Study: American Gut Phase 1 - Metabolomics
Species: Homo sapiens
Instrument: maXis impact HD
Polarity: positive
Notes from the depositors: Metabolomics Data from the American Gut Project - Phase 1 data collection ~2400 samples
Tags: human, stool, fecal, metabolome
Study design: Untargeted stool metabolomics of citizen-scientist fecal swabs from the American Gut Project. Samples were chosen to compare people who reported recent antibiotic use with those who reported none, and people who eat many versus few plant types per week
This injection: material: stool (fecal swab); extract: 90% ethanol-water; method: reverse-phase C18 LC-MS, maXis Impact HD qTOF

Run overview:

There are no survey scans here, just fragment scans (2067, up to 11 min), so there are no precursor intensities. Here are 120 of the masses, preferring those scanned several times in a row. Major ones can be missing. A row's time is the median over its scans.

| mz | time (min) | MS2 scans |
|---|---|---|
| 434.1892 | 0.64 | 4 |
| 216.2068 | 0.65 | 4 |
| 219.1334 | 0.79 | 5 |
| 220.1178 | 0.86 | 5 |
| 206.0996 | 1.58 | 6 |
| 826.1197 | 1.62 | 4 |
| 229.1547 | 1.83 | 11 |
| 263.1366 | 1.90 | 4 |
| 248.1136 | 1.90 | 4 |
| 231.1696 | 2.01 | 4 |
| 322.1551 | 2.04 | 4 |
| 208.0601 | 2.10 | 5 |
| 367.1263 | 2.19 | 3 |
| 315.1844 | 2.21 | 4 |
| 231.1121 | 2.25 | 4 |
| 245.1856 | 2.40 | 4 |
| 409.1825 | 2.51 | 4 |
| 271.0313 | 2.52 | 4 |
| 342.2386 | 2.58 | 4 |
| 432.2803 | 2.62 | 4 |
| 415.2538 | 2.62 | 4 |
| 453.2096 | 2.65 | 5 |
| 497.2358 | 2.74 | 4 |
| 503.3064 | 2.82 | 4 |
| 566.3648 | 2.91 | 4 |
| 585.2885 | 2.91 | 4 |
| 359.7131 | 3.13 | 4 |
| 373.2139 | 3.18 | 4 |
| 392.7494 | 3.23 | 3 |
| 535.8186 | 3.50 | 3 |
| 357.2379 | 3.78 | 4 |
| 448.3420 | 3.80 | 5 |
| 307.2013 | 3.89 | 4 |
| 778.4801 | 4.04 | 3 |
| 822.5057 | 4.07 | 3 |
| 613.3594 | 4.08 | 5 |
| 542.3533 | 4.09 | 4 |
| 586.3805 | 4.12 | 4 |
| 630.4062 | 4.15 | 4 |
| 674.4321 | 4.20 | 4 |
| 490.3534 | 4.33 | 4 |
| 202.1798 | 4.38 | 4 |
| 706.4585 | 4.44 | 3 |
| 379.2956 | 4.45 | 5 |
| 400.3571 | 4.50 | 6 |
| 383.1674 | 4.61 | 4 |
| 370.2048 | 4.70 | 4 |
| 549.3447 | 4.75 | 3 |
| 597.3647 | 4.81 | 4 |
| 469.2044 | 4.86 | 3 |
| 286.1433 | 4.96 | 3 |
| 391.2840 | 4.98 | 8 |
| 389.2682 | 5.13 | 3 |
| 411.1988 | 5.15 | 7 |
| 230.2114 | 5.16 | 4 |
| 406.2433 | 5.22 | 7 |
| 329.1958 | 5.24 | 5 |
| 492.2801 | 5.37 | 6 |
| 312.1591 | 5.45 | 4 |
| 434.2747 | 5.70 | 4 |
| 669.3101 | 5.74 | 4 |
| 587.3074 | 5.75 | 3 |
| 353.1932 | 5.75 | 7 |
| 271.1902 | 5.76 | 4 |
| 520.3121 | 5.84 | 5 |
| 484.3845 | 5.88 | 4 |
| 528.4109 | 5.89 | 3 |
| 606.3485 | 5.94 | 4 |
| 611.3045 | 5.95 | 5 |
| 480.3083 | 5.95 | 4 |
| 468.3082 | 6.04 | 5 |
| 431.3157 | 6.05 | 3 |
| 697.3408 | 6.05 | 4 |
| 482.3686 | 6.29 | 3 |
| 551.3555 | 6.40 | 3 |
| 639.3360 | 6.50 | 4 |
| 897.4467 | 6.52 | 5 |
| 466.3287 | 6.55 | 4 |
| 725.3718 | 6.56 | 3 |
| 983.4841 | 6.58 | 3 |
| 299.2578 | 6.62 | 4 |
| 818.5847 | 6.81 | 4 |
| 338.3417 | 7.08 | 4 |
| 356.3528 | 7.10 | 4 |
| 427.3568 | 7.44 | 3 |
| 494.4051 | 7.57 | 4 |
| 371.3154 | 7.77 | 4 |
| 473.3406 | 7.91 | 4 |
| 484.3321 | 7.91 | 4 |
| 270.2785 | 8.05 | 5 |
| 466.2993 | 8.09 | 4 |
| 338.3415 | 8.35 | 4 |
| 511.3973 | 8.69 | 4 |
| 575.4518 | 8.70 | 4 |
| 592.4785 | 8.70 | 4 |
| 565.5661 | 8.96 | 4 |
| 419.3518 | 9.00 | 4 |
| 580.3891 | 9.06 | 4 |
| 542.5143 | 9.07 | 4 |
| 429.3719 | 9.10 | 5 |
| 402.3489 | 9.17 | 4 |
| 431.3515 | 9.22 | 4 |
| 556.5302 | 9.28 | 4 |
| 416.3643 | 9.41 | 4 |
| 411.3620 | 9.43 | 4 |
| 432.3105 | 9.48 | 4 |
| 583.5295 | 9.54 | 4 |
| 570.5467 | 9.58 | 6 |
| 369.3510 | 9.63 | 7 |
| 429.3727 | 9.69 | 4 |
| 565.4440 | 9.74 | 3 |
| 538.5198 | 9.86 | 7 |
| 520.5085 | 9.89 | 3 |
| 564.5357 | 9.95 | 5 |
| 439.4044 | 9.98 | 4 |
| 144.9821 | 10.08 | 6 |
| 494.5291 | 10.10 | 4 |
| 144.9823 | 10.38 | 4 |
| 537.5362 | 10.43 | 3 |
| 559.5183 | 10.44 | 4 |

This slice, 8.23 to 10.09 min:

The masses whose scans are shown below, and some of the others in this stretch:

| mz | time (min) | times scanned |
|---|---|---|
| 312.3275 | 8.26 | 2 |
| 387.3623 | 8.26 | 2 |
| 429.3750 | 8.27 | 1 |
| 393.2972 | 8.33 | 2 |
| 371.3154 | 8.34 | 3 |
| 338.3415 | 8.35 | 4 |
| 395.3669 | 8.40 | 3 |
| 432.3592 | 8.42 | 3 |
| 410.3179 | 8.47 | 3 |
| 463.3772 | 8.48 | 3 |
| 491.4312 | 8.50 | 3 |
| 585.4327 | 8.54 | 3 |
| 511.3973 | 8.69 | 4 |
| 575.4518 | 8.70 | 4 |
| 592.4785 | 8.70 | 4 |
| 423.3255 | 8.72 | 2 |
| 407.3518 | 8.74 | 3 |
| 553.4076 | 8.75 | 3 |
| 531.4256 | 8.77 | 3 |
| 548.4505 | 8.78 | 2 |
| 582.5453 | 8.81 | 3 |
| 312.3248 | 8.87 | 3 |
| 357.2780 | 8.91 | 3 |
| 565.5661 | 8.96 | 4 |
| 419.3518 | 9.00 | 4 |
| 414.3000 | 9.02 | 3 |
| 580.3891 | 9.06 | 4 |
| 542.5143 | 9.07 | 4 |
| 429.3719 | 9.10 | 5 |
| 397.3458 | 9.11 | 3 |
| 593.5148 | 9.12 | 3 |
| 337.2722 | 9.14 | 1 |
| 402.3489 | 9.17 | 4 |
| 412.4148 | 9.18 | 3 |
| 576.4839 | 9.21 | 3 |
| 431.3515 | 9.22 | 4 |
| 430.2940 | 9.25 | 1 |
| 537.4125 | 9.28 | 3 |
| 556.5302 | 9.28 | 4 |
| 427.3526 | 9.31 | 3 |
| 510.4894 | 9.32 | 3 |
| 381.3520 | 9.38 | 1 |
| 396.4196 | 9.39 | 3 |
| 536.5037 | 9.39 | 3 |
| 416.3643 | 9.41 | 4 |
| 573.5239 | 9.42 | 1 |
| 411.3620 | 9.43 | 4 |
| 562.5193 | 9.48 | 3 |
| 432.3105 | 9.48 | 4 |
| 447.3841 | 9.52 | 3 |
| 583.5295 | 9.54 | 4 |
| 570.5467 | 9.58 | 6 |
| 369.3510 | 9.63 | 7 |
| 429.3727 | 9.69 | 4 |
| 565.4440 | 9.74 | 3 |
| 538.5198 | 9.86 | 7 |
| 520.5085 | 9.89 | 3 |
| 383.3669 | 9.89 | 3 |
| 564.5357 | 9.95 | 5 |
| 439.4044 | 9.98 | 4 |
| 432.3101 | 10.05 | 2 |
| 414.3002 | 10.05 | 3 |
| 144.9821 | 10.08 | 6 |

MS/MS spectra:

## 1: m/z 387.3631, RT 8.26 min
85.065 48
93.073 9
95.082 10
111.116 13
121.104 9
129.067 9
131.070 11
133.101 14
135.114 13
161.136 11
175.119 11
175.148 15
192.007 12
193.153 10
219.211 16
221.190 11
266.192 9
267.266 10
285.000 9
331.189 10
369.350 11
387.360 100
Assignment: Ion formula probably C27H47O+.

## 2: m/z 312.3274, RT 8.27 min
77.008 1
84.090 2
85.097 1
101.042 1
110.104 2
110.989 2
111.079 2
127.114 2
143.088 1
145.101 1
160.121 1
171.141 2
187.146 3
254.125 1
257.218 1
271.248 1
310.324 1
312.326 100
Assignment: Ion formula probably C20H42NO+. A better scan would help confirm this.

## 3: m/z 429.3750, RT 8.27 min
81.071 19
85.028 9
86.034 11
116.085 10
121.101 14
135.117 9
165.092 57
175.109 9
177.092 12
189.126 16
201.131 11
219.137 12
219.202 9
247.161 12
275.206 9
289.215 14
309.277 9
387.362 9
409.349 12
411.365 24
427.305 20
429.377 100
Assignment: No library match. No formula scored well. Neutral losses: H2O to 411.365, C2H2O to 387.362. Small ions: 165.092 C10H13O2+, 135.117 C10H15+, 121.101 C9H13+, 85.028 C4H5O2+.

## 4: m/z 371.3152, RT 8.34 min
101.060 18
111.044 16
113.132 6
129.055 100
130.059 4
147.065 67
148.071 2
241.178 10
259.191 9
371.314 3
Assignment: [M+H]+ of Di(2-ethylhexyl) adipate (C22H42O4); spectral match. CCCCC(CC)COC(=O)CCCCC(=O)OCC(CC)CCCC

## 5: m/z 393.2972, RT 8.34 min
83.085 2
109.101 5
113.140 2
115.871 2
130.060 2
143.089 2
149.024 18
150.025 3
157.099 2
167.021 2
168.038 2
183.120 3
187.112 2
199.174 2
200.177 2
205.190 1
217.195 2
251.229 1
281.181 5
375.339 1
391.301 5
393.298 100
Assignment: Comes out with scan 4, and the two masses fit one molecule, C22H42O4, as [M+H]+ there and [M+Na]+ here. Without that clue: Ion formula probably C24H41O4+. A better scan would help confirm this.

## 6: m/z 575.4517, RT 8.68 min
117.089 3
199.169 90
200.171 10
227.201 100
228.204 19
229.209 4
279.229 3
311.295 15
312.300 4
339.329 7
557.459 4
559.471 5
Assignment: Ion formula probably C32H63O8+. A better scan would help confirm this.

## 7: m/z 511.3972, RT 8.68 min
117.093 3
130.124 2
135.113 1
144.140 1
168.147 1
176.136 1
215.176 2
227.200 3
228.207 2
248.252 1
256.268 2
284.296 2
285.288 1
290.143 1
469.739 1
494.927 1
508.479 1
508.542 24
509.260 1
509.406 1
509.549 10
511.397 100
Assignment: Ion formula probably C28H56NaO6+. A better scan would help confirm this.

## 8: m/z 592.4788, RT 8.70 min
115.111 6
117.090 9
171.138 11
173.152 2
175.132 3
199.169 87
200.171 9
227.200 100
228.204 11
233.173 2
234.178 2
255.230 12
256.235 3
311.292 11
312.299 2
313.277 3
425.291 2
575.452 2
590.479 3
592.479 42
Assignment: Ion formula probably C32H66NO8+. Another ion of the same compound would help confirm this.

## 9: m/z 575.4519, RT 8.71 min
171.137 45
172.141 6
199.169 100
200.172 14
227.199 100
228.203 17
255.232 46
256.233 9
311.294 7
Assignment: [M+H]+ of C32H62O8; probably CCCCCCCCCCCC(=O)OCCOCCOCCOCCOCCOC(=O)CCCCCCCCC or a near isomer. Likely class: Glycerolipids.

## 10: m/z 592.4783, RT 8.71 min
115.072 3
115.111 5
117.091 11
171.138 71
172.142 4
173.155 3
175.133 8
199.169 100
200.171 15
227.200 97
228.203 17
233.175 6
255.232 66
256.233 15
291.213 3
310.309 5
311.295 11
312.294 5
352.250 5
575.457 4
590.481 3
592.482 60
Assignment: Elutes with scan 9, and together they fit one molecule, C32H62O8, as [M+H]+ there and [M+NH4]+ here. Without that clue: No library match. Formula candidates: C32H66NO8+, score 0.67. Small ions: 171.138 C10H19O2+.

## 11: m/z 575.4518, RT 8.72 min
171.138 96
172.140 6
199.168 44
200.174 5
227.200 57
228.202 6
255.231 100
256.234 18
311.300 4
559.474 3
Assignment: Ion formula probably C32H63O8+.
Possible structures for C32H62O8 [M+H]+ (probability):
- 16% CCCCCCCCCCCCCC(=O)OCCOCCOCCOCCOCCOC(=O)CCCCCCC (in silico)
- 84% none of these

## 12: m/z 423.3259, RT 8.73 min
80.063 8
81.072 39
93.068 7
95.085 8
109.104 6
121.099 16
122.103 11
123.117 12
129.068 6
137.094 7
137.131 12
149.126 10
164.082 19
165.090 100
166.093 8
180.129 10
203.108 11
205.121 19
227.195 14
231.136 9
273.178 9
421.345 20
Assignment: Ion formula probably C29H43O2+.

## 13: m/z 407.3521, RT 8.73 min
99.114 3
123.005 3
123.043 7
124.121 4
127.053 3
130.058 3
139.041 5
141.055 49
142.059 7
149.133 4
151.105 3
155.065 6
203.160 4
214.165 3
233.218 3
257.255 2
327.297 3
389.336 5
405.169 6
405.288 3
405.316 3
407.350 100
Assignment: Ion formula probably C26H47O3+.

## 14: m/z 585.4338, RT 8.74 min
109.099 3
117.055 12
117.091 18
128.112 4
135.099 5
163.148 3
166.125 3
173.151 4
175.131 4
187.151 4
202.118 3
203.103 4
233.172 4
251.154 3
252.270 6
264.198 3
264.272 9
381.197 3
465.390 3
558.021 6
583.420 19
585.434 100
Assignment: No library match. No formula scored well. Small ions: 163.148 C12H19+, 117.055 C5H9O3+.

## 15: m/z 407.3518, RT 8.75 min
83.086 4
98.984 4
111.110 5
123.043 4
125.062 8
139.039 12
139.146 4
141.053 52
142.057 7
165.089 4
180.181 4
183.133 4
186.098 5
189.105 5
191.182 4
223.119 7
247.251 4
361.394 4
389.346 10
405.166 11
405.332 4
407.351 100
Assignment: Ion formula probably C26H47O3+.

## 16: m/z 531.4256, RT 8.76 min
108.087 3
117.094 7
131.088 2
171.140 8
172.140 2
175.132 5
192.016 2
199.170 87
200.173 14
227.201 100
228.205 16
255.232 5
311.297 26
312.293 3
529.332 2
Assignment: Ion formula probably C30H59O7+. A better scan would help confirm this.

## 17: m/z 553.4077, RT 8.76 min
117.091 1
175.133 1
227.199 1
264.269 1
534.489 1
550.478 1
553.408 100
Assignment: Ion formula probably C30H58NaO7+. A better scan would help confirm this.

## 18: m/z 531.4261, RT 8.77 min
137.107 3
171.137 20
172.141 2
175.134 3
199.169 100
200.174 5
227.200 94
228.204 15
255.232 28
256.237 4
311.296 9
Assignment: Ion formula probably C30H59O7+.
Possible structures for C30H58O7 [M+H]+ (probability):
- 48% CCCCCCCCCCCC(=O)OCCOCCOCCOCCOC(=O)CCCCCCCCC
- 52% none of these

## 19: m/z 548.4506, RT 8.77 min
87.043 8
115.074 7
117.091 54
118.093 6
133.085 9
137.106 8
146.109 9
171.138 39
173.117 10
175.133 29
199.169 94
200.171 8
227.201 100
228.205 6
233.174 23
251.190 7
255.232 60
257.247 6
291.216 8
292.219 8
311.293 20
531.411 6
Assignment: The ion is C30H62NO7+. A better scan would help confirm this.

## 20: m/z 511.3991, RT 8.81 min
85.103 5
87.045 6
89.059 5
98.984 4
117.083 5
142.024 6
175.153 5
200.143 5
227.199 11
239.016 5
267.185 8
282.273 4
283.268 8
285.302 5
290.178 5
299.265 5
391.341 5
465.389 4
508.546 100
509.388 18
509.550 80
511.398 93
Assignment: Ion formula probably C28H56NaO6+. A better scan would help confirm this. Much of the strong signal is not assigned to this ion.

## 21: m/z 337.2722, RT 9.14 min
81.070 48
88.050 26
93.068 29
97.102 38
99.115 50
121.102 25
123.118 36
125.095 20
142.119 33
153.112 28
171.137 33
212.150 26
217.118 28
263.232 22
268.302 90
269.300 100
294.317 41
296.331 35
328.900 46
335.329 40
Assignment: The ion is C21H37O3+. May be an in-source fragment. Much of the strong signal is not assigned to this ion.

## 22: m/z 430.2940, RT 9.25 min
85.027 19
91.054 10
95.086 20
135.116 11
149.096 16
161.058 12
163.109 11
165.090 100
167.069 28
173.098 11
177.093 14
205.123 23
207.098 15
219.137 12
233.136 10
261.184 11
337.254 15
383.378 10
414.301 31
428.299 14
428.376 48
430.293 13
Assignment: Ion formula probably C26H40NO4+.

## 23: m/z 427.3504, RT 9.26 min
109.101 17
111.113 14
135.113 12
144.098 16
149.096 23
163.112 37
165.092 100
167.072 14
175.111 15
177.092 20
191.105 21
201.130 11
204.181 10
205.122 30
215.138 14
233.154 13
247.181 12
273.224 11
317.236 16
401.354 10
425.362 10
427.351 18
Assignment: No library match. Formula candidates: C24H47N2O4+, score 0.09. Small ions: 165.092 C10H13O2+, 163.112 C11H15O+, 109.101 C8H13+.

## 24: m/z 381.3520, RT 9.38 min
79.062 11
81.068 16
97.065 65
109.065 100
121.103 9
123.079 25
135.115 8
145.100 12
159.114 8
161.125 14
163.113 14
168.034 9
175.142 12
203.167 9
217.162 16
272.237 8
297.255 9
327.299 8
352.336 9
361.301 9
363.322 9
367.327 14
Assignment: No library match. No formula scored well. Small ions: 109.065 C7H9O+.

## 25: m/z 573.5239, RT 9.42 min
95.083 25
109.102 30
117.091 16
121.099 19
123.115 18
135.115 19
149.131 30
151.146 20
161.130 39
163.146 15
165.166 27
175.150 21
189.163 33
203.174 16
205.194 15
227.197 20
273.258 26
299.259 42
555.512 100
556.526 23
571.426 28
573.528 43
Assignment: Ion formula probably C38H69O3+. Much of the strong signal is not assigned to this ion.

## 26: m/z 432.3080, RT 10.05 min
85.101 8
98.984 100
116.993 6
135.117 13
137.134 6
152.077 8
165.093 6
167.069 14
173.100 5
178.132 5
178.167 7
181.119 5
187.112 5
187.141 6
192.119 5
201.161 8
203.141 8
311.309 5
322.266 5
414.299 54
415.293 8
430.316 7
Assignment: Ion formula probably C26H42NO4+. This spectrum alone may not be enough to confirm it. Much of the strong signal is not assigned to this ion.

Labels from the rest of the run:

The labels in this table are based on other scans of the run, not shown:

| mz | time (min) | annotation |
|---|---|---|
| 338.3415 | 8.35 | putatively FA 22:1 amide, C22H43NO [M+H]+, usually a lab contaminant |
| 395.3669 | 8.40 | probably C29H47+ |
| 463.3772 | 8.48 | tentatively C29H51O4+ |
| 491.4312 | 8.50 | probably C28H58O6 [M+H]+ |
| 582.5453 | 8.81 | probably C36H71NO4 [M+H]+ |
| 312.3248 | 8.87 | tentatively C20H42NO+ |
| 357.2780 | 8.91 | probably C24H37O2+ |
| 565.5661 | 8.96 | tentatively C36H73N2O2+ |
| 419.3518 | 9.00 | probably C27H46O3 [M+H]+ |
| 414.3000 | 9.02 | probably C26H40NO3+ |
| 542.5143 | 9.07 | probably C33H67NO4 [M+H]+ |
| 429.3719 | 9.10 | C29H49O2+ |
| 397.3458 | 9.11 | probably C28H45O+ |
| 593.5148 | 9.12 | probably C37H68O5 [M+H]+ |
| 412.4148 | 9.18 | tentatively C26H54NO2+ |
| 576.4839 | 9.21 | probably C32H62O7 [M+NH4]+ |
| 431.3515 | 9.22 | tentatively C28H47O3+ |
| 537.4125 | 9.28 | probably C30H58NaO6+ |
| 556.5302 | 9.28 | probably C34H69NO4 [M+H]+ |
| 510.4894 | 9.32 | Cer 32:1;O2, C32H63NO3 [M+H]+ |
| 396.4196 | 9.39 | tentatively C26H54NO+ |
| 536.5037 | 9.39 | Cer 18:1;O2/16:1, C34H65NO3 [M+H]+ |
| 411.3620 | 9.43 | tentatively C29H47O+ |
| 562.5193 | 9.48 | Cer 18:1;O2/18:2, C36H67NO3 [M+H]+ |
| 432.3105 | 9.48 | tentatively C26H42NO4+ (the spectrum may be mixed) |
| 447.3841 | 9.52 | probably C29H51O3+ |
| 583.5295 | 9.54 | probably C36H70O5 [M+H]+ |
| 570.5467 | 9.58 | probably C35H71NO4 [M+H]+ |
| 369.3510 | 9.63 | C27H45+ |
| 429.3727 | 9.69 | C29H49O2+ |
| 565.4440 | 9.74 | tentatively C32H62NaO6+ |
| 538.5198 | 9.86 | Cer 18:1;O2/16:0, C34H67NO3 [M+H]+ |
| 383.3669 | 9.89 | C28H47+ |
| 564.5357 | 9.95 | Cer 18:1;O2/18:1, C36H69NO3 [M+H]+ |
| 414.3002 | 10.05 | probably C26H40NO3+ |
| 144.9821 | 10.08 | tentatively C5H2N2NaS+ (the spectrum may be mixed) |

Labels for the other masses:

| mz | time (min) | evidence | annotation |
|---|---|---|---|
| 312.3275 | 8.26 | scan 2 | tentatively C20H42NO+ |
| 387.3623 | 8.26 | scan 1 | tentatively C27H47O+ |
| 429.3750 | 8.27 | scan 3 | unlabelled |
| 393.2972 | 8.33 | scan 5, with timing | tentatively C24H41O4+, though it may just be [M+Na]+ of the molecule that gives 371.3154 (putatively Di(2-ethylhexyl) adipate), usually a lab contaminant |
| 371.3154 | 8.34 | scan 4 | putatively Di(2-ethylhexyl) adipate, C22H42O4 [M+H]+, usually a lab contaminant |
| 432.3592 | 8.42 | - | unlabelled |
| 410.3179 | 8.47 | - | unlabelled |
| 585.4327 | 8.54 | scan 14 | unlabelled |
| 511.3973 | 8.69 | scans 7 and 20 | tentatively C28H56NaO6+ |
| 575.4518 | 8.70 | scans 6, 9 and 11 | likely CCCCCCCCCCCC(=O)OCCOCCOCCOCCOCCOC(=O)CCCCCCCCC or an isomer, C32H62O8 [M+H]+, usually a lab contaminant |
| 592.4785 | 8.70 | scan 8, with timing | probably [M+NH4]+ of the molecule that gives 575.4518 (C32H62O8), usually a lab contaminant |
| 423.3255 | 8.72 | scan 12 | tentatively C29H43O2+ |
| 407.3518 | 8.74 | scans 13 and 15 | tentatively C26H47O3+ |
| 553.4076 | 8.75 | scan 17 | tentatively C30H58NaO7+ |
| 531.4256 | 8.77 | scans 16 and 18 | tentatively C30H59O7+ |
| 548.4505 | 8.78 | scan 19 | probably C30H62NO7+ |
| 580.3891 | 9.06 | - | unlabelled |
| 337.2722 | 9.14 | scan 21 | probably C21H37O3+ (the spectrum may be mixed) |
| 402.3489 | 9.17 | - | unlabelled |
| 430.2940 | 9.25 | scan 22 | tentatively C26H40NO4+ |
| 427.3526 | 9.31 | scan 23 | unlabelled |
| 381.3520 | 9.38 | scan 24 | unlabelled |
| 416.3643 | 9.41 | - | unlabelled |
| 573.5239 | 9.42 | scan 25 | tentatively C38H69O3+ (the spectrum may be mixed) |
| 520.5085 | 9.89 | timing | probably [M+H-H2O]+ of the molecule that gives 538.5198 (Cer 18:1;O2/16:0) |
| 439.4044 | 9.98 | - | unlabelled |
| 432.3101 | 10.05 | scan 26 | tentatively C26H42NO4+ (the spectrum may be mixed) |

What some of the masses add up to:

- At 8.70 min, 2 masses probably come from one molecule, likely CCCCCCCCCCCC(=O)OCCOCCOCCOCCOCCOC(=O)CCCCCCCCC or an isomer (C32H62O8), usually a lab contaminant: 575.4518 [M+H]+ and 592.4785 [M+NH4]+.
- At 9.86 min, 2 masses probably come from one molecule, Cer 18:1;O2/16:0 (C34H67NO3): 538.5198 [M+H]+ and 520.5085 [M+H-H2O]+.